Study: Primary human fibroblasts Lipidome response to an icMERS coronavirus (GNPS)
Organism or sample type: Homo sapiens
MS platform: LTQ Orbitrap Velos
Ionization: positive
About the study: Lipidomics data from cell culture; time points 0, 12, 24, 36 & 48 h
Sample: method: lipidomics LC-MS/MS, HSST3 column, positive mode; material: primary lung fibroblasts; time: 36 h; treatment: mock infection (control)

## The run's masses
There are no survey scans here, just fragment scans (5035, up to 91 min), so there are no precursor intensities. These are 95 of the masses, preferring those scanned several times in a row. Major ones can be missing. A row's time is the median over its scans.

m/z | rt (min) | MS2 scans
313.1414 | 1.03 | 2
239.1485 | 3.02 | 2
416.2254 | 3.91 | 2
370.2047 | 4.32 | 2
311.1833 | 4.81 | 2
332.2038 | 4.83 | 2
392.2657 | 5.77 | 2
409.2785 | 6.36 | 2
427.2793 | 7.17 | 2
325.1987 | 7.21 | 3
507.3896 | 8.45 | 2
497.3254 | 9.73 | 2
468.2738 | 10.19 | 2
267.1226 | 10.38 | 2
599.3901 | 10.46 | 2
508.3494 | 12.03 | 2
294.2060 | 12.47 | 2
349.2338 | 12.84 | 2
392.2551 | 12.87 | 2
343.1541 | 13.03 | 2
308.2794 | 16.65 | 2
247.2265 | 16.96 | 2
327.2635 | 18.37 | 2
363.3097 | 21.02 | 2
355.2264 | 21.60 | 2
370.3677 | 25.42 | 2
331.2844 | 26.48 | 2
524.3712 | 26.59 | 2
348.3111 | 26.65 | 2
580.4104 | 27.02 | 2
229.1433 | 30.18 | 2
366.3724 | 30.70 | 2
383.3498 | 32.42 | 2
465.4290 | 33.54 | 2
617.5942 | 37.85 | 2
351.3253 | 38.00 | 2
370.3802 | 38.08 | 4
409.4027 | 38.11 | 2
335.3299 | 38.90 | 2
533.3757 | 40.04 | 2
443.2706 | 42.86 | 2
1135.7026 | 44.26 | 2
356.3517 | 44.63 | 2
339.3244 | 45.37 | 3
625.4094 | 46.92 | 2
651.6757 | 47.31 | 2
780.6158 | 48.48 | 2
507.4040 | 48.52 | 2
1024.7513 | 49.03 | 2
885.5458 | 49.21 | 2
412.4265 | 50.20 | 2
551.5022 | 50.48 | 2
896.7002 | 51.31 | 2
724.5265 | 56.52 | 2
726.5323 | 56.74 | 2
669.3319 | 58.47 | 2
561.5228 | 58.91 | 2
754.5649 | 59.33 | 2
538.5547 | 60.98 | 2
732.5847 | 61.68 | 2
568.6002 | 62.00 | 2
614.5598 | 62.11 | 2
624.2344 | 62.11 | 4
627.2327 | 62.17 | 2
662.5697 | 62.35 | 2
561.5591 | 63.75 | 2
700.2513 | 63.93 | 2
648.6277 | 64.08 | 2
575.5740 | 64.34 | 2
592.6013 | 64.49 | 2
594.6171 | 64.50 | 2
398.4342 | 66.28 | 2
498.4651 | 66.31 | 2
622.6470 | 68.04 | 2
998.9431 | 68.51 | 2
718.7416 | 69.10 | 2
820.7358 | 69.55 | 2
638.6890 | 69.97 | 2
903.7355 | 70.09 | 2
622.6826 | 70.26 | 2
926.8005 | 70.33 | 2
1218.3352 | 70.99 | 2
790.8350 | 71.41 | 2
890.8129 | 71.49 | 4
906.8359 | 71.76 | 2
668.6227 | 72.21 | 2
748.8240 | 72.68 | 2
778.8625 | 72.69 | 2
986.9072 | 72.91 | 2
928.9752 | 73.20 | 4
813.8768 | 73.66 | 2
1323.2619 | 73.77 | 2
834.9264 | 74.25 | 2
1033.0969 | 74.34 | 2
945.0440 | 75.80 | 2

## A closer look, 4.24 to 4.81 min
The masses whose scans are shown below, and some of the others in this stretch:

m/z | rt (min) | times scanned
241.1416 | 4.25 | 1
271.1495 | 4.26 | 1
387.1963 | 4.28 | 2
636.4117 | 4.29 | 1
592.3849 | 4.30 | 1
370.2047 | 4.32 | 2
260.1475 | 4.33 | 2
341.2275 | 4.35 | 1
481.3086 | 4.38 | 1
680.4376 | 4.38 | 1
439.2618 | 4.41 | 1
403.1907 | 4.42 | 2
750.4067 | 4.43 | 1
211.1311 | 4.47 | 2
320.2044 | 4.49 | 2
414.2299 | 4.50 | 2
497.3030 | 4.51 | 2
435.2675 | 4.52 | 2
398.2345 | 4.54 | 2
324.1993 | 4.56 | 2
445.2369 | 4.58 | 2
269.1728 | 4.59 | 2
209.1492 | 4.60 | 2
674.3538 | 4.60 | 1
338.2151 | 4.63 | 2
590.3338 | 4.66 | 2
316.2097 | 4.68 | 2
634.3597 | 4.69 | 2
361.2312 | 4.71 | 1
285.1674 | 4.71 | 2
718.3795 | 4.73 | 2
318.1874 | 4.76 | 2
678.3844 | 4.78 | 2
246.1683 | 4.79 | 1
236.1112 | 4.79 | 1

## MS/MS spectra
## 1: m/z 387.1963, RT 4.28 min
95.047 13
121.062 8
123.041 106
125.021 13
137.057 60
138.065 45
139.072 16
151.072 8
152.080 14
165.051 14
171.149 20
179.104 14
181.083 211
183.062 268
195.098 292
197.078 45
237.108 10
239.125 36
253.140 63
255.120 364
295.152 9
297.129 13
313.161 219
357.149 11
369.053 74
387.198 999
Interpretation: Likely formula C17H32O8 ([M+Na]+, ion C17H32NaO8+). (p = 0.86).
Peak assignments: 123.041: C5H8NaO2+ | 137.057: C6H10NaO2+ | 139.072: C6H12NaO2+ | 181.083: C8H14NaO3+ | 183.062: C7H12NaO4+ | 195.098: C9H16NaO3+ | 197.078: C8H14NaO4+ | 239.125: C11H20NaO4+ | 253.140: C12H22NaO4+ | 255.120: C11H20NaO5+ | 313.161: C14H26NaO6+ (C3H6O2 lost) | 387.198: precursor

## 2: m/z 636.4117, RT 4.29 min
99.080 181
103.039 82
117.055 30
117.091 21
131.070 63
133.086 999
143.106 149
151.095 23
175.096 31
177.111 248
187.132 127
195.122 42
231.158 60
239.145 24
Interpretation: Ion formula probably C28H62NO14+. (p = 0.64).
Candidates for C28H58O14 [M+NH4]+, with the chance of each: OCCOCCOCCOCCOCCOCCOCCCCOCCOCCOCCOCCOCCOCCO (in silico) 8% | OCCOCCOCCOCCOCCOCCCCOCCOCCOCCOCCOCCOCCOCCO (in silico) 3% | something else 89%
Peak assignments: 99.080: C6H11O+ | 103.039: C4H7O3+ | 131.070: C6H11O3+ | 133.086: C6H13O3+ | 143.106: C8H15O2+ | 177.111: C8H17O4+ | 187.132: C10H19O3+ | 195.122: C8H19O5+ | 231.158: C12H23O4+

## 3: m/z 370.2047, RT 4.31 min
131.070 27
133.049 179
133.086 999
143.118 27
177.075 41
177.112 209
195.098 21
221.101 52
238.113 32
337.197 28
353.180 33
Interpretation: Tentative formulas, best first: C15H32NO9+, score 0.30. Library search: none.

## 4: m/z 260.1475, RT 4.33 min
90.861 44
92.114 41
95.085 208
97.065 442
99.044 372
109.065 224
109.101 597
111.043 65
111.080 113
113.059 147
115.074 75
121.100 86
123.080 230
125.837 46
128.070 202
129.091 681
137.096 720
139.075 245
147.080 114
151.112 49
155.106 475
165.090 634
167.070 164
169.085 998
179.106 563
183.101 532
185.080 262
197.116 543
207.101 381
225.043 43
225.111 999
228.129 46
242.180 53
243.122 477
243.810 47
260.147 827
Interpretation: Mass differences fit NH3 to 243.122, H2O + NH3 to 225.111, C3H9NO2 to 169.085. Tentative formulas, best first: C12H22NO5+, score 0.79. If C12H22NO5+: assigned product ions: 243.122 C12H19O5+, 225.111 C12H17O4+, 207.101 C12H15O3+, 197.116 C11H17O3+, 185.080 C9H13O4+, 183.101 C10H15O3+, 179.106 C11H15O2+, 169.085 C9H13O3+, 167.070 C9H11O3+, 165.090 C10H13O2+, 155.106 C9H15O2+, 151.112 C10H15O+, 147.080 C10H11O+, 139.075 C8H11O2+, 137.096 C9H13O+, 129.091 C7H13O2+, 123.080 C8H11O+, 121.100 C9H13+, 115.074 C6H11O2+, 113.059 C6H9O2+, 111.080 C7H11O+, 111.043 C6H7O2+, 109.101 C8H13+, 109.065 C7H9O+, 99.044 C5H7O2+, 97.065 C6H9O+, 95.085 C7H11+. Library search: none.

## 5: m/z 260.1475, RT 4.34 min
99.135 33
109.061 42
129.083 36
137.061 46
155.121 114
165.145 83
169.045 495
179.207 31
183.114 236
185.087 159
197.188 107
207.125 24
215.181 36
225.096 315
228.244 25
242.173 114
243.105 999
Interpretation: Composition C12H22NO5+; not identified further. A better scan would help confirm this. Much of the strong signal is not assigned to this ion.

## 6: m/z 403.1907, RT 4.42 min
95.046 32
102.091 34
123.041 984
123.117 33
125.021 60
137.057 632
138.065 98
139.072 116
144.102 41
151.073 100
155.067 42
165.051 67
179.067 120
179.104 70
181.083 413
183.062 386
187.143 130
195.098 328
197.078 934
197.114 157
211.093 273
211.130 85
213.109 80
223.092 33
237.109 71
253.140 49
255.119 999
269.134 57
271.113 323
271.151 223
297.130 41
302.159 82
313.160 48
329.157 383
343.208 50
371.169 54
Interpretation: Likely formula C17H32O9 ([M+Na]+, ion C17H32NaO9+). (p = 0.77).
Peak assignments: 123.041: C5H8NaO2+ | 125.021: C4H6NaO3+ | 137.057: C6H10NaO2+ | 139.072: C6H12NaO2+ | 151.073: C7H12NaO2+ | 155.067: C6H12NaO3+ | 165.051: C7H10NaO3+ | 179.067: C8H12NaO3+ | 179.104: C9H16NaO2+ | 181.083: C8H14NaO3+ | 183.062: C7H12NaO4+ | 195.098: C9H16NaO3+ | 197.078: C8H14NaO4+ | 197.114: C9H18NaO3+ | 211.093: C9H16NaO4+ | 211.130: C10H20NaO3+ | 213.109: C9H18NaO4+ | 237.109: C11H18NaO4+ | 253.140: C12H22NaO4+ | 255.119: C11H20NaO5+ | 269.134: C12H22NaO5+ | 271.113: C11H20NaO6+ | 271.151: C12H24NaO5+ | 297.130: C13H22NaO6+ | 313.160: C14H26NaO6+ (C3H6O3 lost) | 371.169: C16H28NaO8+ (CH4O lost)

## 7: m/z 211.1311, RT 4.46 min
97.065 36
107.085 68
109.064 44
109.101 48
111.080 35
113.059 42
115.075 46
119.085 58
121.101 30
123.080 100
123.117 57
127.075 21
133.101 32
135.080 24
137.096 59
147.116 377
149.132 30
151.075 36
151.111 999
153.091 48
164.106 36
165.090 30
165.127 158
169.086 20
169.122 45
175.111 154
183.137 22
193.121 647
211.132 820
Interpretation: Composition C12H19O3+; not identified further. (p = 0.92).
Peak assignments: 107.085: C8H11+ | 109.064: C7H9O+ | 109.101: C8H13+ | 113.059: C6H9O2+ (C6H10O lost) | 115.075: C6H11O2+ (C6H8O lost) | 119.085: C9H11+ (C3H8O3 lost) | 123.080: C8H11O+ (C4H8O2 lost) | 123.117: C9H15+ (C3H4O3 lost) | 137.096: C9H13O+ (C3H6O2 lost) | 147.116: C11H15+ (CH2O2 + H2O lost) | 151.111: C10H15O+ (C2H4O2 lost) | 153.091: C9H13O2+ (C3H6O lost) | 165.127: C11H17O+ (CH2O2 lost) | 169.122: C10H17O2+ (C2H2O lost) | 175.111: C12H15O+ (2 H2O lost) | 193.121: C12H17O2+ (H2O lost) | 211.132: precursor

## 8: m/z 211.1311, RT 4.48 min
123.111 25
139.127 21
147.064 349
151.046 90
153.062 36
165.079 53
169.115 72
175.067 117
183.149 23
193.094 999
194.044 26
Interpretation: Ion formula probably C12H19O3+. A better scan would help confirm this. Much of the strong signal is not assigned to this ion.

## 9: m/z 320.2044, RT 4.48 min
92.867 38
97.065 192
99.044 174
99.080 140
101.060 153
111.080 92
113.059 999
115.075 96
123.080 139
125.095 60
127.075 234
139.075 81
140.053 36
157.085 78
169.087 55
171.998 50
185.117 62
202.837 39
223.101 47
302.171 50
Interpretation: Likely formula C15H26O6 ([M+NH4]+, ion C15H30NO6+). (p = 0.93).
Candidates for C15H26O6 [M+NH4]+, with the chance of each: CC1(C)OCC(C2OC(C)(C)OC2C2COC(C)(C)O2)O1 21% | something else 79%
Peak assignments: 97.065: C6H9O+ | 99.044: C5H7O2+ | 99.080: C6H11O+ | 101.060: C5H9O2+ | 111.080: C7H11O+ | 113.059: C6H9O2+ | 115.075: C6H11O2+ | 123.080: C8H11O+ | 125.095: C8H13O+ | 127.075: C7H11O2+ | 139.075: C8H11O2+ | 157.085: C8H13O3+ | 185.117: C10H17O3+

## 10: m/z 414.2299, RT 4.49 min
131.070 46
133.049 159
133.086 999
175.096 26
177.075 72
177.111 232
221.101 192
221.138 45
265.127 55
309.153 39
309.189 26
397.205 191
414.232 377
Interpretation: Mass differences fit NH3 to 397.205. Tentative formulas, best first: C21H36NO5S+, score 0.80; C17H36NO10+, score 0.18. If right, neutral C21H32O5S, [M+NH4]+. If C21H36NO5S+: fragment formulas: 397.205 C21H33O5S+, 265.127 C15H21O2S+, 177.075 C7H13O5+, 133.049 C5H9O4+, 131.070 C6H11O3+. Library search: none.

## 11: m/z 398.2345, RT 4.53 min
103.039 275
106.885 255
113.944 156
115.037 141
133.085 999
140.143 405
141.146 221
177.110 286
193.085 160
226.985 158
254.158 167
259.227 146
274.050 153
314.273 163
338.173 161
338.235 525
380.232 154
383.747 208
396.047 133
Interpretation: Small ions: 140.143 C9H18N+, 103.039 C4H7O3+. Tentative formulas, best first: C21H36NO4S+, score 0.26. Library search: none.

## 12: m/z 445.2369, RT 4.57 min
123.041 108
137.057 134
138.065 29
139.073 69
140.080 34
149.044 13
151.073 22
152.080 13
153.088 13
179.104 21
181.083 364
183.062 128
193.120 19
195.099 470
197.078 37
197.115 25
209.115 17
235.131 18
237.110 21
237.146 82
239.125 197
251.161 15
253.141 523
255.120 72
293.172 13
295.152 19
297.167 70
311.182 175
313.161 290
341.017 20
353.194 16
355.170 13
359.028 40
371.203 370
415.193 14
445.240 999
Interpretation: Ion formula probably C20H38NaO9+. (p = 0.69).
Peak assignments: 123.041: C5H8NaO2+ | 137.057: C6H10NaO2+ | 139.073: C6H12NaO2+ | 151.073: C7H12NaO2+ | 179.104: C9H16NaO2+ | 181.083: C8H14NaO3+ | 183.062: C7H12NaO4+ | 195.099: C9H16NaO3+ | 197.078: C8H14NaO4+ | 197.115: C9H18NaO3+ | 237.146: C12H22NaO3+ | 239.125: C11H20NaO4+ | 253.141: C12H22NaO4+ | 255.120: C11H20NaO5+ | 297.167: C14H26NaO5+ | 311.182: C15H28NaO5+ | 313.161: C14H26NaO6+ | 445.240: precursor

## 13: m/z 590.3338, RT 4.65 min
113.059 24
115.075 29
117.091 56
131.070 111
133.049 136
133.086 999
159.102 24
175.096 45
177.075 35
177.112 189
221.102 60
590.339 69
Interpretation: Likely formula C25H48O14 ([M+NH4]+, ion C25H52NO14+). (p = 0.96).
Candidates, with the chance of each: C=COCCOCCOCCOCCOCCOCCOCCOCCOCCOCCOCCOC(=O)O as [M+NH4]+ (in silico) 7% | NCCOCCOCCOCCOCCOCCOCCOCCOCCOCCOCCOCCOC(=O)O as [M+H]+ 6% | C=COC(=O)OCCOCCOCCOCCOCCOCCOCCOCCOCCOCCOCCO as [M+NH4]+ (in silico) 4% | something else 83%
Peak assignments: 117.091: C6H13O2+ | 131.070: C6H11O3+ | 133.049: C5H9O4+ | 133.086: C6H13O3+ | 175.096: C8H15O4+ | 177.112: C8H17O4+ | 221.102: C9H17O6+ | 590.339: precursor

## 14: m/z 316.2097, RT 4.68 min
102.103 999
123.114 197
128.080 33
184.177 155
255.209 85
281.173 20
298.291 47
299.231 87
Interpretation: Composition C16H30NO5+; not identified further. A better scan would help confirm this. (p = 0.94)

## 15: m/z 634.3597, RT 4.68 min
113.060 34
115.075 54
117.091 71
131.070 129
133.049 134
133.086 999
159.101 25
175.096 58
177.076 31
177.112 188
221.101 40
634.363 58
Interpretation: Likely formula C27H52O15 ([M+NH4]+, ion C27H56NO15+). (p = 0.88).
Candidates for C27H52O15 [M+NH4]+, with the chance of each: C=COCCOCCOCCOCCOCCOCCOCCOCCOCCOCCOCCOCCOC(=O)O (in silico) 9% | CC(=O)OCCOCCOCCOCCOCCOCCOCCOCCOCCOCCOCCOCCC(=O)O 3% | C=COC(=O)OCCOCCOCCOCCOCCOCCOCCOCCOCCOCCOCCOCCO (in silico) 3% | something else 85%
Peak assignments: 115.075: C6H11O2+ | 117.091: C6H13O2+ | 131.070: C6H11O3+ | 133.049: C5H9O4+ | 133.086: C6H13O3+ | 175.096: C8H15O4+ | 177.112: C8H17O4+ | 634.363: precursor

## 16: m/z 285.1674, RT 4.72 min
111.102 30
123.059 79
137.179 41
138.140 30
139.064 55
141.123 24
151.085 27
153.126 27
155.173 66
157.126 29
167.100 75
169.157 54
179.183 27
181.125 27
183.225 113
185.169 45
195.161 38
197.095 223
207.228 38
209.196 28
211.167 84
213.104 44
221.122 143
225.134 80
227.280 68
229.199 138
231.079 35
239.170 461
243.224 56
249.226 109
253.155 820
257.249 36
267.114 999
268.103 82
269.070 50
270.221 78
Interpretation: Ion formula probably C15H25O5+. A better scan would help confirm this. Much of the strong signal is not assigned to this ion.

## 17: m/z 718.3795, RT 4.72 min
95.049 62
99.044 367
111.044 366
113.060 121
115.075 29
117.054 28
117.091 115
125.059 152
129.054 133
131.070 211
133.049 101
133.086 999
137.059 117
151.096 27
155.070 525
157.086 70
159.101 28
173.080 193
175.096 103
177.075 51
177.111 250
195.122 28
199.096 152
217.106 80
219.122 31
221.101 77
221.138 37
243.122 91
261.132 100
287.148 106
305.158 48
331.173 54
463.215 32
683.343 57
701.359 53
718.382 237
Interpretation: Likely formula C31H56O17 ([M+NH4]+, ion C31H60NO17+). (p = 0.83).
Peak assignments: 95.049: C6H7O+ | 99.044: C5H7O2+ | 111.044: C6H7O2+ | 113.060: C6H9O2+ | 117.091: C6H13O2+ | 125.059: C7H9O2+ | 129.054: C6H9O3+ | 131.070: C6H11O3+ | 133.049: C5H9O4+ | 133.086: C6H13O3+ | 137.059: C8H9O2+ | 155.070: C8H11O3+ | 157.086: C8H13O3+ | 173.080: C8H13O4+ | 175.096: C8H15O4+ | 177.075: C7H13O5+ | 177.111: C8H17O4+ | 199.096: C10H15O4+ | 217.106: C10H17O5+ | 221.101: C9H17O6+ | 243.122: C12H19O5+ | 261.132: C12H21O6+ | 287.148: C14H23O6+ | 305.158: C14H25O7+ | 331.173: C16H27O7+ | 683.343: C31H55O16+ (H2O + NH3 lost) | 701.359: C31H57O17+ (NH3 lost) | 718.382: precursor

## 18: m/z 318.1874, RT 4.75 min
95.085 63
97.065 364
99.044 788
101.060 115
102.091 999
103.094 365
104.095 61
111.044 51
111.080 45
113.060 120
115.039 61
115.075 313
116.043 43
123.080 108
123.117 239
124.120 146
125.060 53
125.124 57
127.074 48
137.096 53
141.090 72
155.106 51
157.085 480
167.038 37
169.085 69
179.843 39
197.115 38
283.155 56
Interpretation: Ion formula probably C15H28NO6+. (p = 0.50).
Peak assignments: 95.085: C7H11+ | 97.065: C6H9O+ | 99.044: C5H7O2+ | 101.060: C5H9O2+ | 111.044: C6H7O2+ | 111.080: C7H11O+ | 113.060: C6H9O2+ | 115.039: C5H7O3+ | 115.075: C6H11O2+ | 123.080: C8H11O+ | 123.117: C9H15+ | 125.060: C7H9O2+ | 137.096: C9H13O+ | 141.090: C8H13O2+ | 155.106: C9H15O2+ | 157.085: C8H13O3+ | 169.085: C9H13O3+ | 283.155: C15H23O5+ (H2O + NH3 lost)

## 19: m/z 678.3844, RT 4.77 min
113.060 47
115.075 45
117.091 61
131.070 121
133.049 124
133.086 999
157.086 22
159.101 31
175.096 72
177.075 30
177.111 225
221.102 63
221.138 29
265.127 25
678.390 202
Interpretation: Likely formula C29H56O16 ([M+NH4]+, ion C29H60NO16+). (p = 0.92).
Candidates for C29H56O16 [M+NH4]+, with the chance of each: C=COCCOCCOCCOCCOCCOCCOCCOCCOCCOCCOCCOCCOCCOC(=O)O (in silico) 7% | CC(C)(C)OC(=O)COCCOCCOCCOCCOCCOCCOCCOCCOCCOCCOCCOC(=O)O (in silico) 5% | something else 88%
Peak assignments: 113.060: C6H9O2+ | 115.075: C6H11O2+ | 117.091: C6H13O2+ | 131.070: C6H11O3+ | 133.049: C5H9O4+ | 133.086: C6H13O3+ | 175.096: C8H15O4+ | 177.111: C8H17O4+ | 221.102: C9H17O6+ | 678.390: precursor

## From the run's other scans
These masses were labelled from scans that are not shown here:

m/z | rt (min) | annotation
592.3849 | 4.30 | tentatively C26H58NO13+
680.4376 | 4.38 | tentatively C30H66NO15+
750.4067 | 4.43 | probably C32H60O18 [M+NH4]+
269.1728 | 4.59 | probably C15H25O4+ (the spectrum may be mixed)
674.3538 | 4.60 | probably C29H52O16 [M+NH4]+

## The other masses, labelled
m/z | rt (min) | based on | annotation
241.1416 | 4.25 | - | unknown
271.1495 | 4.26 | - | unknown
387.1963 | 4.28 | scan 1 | probably C17H32O8 [M+Na]+
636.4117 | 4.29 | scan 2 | tentatively C28H62NO14+
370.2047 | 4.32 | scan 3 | unknown
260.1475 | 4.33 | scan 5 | probably C12H22NO5+ (the spectrum may be mixed)
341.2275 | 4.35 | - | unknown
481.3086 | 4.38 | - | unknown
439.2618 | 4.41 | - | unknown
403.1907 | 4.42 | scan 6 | probably C17H32O9 [M+Na]+
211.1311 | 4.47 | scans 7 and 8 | C12H19O3+
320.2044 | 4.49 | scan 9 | probably C15H26O6 [M+NH4]+
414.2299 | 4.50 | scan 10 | unknown
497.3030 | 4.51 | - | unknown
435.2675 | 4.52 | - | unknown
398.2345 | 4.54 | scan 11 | unknown
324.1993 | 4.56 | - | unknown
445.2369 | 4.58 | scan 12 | tentatively C20H38NaO9+
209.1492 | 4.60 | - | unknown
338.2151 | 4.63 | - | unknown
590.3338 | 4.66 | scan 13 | probably C25H48O14 [M+NH4]+
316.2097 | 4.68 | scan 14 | probably C16H30NO5+
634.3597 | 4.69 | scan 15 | probably C27H52O15 [M+NH4]+
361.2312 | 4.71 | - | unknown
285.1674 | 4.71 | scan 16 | tentatively C15H25O5+ (the spectrum may be mixed)
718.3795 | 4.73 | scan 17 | probably C31H56O17 [M+NH4]+
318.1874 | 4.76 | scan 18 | tentatively C15H28NO6+
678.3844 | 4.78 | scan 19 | probably C29H56O16 [M+NH4]+
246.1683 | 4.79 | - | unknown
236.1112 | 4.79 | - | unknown